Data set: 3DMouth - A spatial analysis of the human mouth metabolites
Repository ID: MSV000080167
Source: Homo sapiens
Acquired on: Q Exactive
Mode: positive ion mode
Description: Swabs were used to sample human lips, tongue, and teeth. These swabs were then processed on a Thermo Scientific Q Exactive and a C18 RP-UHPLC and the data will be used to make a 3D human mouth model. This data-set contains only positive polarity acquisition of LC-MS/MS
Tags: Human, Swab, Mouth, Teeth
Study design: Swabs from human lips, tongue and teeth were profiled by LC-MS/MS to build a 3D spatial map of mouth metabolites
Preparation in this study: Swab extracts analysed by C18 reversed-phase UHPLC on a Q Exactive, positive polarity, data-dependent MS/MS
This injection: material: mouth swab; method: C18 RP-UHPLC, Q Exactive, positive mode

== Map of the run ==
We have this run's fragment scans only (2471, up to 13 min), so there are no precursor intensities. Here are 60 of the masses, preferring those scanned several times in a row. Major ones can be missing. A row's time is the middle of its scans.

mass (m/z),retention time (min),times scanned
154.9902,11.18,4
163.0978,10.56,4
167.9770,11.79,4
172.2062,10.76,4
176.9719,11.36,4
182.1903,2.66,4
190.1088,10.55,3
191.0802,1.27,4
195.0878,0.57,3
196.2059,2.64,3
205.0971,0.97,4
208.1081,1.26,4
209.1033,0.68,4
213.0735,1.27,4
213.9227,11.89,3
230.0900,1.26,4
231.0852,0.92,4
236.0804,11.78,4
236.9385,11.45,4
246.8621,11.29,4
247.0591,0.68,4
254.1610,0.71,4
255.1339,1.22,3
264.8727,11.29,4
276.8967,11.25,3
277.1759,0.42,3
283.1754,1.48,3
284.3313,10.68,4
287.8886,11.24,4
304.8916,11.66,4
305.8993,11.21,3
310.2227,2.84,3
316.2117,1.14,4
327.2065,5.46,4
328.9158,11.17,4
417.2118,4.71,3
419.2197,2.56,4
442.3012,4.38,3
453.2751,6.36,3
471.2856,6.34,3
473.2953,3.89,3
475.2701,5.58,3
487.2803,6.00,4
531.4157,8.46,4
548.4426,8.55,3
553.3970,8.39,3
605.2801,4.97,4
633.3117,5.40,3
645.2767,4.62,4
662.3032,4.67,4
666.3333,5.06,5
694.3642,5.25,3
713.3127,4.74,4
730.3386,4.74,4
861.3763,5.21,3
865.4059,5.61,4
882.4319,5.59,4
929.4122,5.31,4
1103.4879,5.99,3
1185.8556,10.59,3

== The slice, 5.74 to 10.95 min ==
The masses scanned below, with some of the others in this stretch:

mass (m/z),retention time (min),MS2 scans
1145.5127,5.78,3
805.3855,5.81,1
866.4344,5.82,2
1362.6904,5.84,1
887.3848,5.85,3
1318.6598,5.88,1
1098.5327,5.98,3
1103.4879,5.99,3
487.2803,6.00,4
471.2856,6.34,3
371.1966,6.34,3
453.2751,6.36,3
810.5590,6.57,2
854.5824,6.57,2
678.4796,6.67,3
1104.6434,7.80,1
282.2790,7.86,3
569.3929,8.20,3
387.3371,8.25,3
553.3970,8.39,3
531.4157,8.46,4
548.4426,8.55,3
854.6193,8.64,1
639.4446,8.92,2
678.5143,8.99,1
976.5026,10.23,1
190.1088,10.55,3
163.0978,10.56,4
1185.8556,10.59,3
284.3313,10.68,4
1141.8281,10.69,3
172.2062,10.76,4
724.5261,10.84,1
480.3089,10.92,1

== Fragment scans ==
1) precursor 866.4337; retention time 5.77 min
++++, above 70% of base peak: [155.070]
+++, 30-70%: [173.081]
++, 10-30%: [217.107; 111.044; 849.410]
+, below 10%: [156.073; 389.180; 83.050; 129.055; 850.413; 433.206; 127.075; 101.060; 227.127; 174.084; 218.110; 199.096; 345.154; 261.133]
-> Neutral losses: NH3 to 849.410. Low-mass fragments fit 83.050 C5H7O+.

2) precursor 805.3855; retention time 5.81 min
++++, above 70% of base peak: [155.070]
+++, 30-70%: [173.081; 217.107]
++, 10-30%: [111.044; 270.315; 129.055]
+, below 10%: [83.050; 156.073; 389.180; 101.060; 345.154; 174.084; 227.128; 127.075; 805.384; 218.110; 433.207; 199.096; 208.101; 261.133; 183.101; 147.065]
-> Ion C38H61O18+, likely [M+H]+ of C38H60O18; structure open. Confidence 0.71.
Peak assignments: 83.050: C5H7O+; 101.060: C5H9O2+; 111.044: C6H7O2+; 127.075: C7H11O2+; 129.055: C6H9O3+; 217.107: C10H17O5+; 227.128: C12H19O4+; 345.154: C16H25O8+; 389.180: C18H29O9+; 805.384: C38H61O18+ precursor

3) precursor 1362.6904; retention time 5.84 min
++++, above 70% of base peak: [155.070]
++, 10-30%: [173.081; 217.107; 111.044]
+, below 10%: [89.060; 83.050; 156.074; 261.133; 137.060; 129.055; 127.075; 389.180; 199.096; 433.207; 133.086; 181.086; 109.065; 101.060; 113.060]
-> Low-mass fragments fit 89.060 C4H9O2+, 83.050 C5H7O+.

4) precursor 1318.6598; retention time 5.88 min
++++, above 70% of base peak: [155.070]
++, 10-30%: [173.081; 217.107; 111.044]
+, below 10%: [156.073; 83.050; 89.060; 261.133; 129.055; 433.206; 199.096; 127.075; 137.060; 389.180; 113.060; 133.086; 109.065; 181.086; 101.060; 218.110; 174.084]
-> Ion formula probably C60H104NO30+. This ion alone may not settle the call. Confidence 0.69.
Peak assignments: 83.050: C5H7O+; 89.060: C4H9O2+; 111.044: C6H7O2+; 127.075: C7H11O2+; 129.055: C6H9O3+; 137.060: C8H9O2+; 199.096: C10H15O4+; 217.107: C10H17O5+; 261.133: C12H21O6+; 389.180: C18H29O9+

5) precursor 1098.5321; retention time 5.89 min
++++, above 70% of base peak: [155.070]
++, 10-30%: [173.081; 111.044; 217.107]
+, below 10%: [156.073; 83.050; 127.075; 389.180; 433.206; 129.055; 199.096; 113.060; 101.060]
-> Ion C50H84NO25+, likely [M+NH4]+ of C50H80O25; structure open. Confidence 0.75.
Peak assignments: 83.050: C5H7O+; 111.044: C6H7O2+; 127.075: C7H11O2+; 217.107: C10H17O5+

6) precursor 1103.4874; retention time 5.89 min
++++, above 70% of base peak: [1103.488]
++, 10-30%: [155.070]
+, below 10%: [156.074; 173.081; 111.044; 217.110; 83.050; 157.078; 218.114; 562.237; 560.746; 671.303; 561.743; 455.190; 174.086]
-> Elutes with scan 5, and together they fit one molecule, C50H80O25, as [M+NH4]+ there and [M+Na]+ here. From this scan alone: Ion formula probably C52H79O25+. A better scan would help confirm this. Confidence 0.74.
Ranked candidates for C52H78O25 [M+H]+: COCC1OC(OC2C(COCc3ccccc3)OC(C)C(OC)C2OC)C(OC)C(OC)C1OC1OC(CO)C(OC2OC(CO)C(OC3OC4COC(c5ccccc5)OC4C(O)C3O)C(O)C2O)C(OC)C1OC, p=11%; none of these, p=89%
Peak assignments: 111.044: C6H7O2+; 455.190: C22H31O10+; 1103.488: C52H79O25+ precursor

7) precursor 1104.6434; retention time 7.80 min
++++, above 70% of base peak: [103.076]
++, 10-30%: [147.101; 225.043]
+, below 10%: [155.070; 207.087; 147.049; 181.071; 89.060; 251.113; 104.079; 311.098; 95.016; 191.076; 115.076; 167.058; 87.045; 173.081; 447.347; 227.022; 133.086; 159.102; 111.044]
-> Low-mass fragments fit 103.076 C5H11O2+, 89.060 C4H9O2+.

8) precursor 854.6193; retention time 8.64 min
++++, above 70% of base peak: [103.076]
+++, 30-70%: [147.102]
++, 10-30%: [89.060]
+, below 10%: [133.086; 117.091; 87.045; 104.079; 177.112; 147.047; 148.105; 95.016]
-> Low-mass fragments fit 89.060 C4H9O2+, 87.045 C4H7O2+.

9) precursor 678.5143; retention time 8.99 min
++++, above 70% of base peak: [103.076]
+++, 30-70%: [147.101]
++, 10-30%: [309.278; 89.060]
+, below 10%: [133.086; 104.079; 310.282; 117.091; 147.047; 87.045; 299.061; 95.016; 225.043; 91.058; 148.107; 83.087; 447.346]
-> Low-mass fragments fit 103.076 C5H11O2+, 89.060 C4H9O2+.

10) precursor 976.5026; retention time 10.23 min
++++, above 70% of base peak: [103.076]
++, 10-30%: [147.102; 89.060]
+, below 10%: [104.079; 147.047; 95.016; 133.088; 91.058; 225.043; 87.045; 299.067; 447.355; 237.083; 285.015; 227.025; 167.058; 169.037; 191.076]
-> Low-mass fragments fit 103.076 C5H11O2+, 89.060 C4H9O2+.

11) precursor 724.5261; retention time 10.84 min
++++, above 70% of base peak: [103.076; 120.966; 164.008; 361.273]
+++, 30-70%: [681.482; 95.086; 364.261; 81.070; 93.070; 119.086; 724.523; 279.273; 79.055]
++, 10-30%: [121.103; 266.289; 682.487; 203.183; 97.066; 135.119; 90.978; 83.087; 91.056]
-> Likely the lipid PE O-34:2 (C39H76NO7P, [M+Na]+). This ion alone may not settle the call. Confidence 0.89.
Peak assignments: 79.055: C6H7+; 81.070: C6H9+; 93.070: C7H9+; 95.086: C7H11+; 103.076: C5H11O2+; 119.086: C9H11+; 164.008: C2H8NNaO4P+; 681.482: C37H71NaO7P+ loss of C2H5N; 724.523: C39H76NNaO7P+ precursor

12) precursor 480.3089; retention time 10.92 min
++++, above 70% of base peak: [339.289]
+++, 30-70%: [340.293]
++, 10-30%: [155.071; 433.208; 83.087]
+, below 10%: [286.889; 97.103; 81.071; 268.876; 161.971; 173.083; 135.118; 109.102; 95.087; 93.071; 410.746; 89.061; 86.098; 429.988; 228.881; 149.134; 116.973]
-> Fragments are those of a lysophosphatidylethanolamine. Mass fits LPE 18:1, C23H46NO7P, as [M+H]+. Double-bond position and branching are not determined.
Peak assignments: 81.071: C6H9+; 95.087: C7H11+; 109.102: C8H13+; 135.118: C10H15+; 339.289: C21H39O3+

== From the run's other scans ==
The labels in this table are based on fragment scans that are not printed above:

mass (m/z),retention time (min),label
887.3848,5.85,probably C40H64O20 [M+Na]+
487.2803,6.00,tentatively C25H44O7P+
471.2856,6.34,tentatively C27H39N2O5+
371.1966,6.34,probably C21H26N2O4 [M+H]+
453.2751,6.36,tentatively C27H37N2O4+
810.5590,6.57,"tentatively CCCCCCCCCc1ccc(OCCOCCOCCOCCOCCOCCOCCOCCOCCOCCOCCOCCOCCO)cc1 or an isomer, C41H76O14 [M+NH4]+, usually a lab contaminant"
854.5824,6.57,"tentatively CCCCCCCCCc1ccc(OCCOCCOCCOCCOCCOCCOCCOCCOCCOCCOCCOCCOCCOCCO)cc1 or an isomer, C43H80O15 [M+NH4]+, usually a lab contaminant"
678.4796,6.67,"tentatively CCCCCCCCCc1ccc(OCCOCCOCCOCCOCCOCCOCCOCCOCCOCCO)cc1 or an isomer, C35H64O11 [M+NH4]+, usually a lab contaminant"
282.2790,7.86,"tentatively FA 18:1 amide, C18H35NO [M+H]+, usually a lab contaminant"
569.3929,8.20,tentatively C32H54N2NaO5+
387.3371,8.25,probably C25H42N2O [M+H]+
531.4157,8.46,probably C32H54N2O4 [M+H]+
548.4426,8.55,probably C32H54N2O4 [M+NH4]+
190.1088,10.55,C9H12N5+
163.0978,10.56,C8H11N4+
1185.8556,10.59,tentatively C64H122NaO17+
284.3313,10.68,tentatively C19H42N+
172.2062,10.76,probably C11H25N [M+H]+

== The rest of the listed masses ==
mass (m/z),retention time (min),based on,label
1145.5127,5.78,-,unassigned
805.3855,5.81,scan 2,probably C38H60O18 [M+H]+
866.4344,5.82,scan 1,unassigned
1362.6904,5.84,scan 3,unassigned
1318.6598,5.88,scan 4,tentatively C60H104NO30+
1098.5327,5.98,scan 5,probably C50H80O25 [M+NH4]+
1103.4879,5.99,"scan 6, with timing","tentatively C52H79O25+, though it may just be [M+Na]+ of the molecule that gives 1098.5327 (C50H80O25)"
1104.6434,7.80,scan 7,unassigned
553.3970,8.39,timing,probably [M+Na]+ of the molecule that gives 531.4157 (C32H54N2O4)
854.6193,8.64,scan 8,unassigned
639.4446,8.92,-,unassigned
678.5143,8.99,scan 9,unassigned
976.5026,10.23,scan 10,unassigned
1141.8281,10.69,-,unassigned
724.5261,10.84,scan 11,"likely PE O-34:2, C39H76NO7P [M+Na]+"
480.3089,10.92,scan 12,"LPE 18:1, C23H46NO7P [M+H]+"

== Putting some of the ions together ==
- At 8.46 min, 2 masses probably come from one molecule, C32H54N2O4: 531.4157 [M+H]+ and 553.3970 [M+Na]+.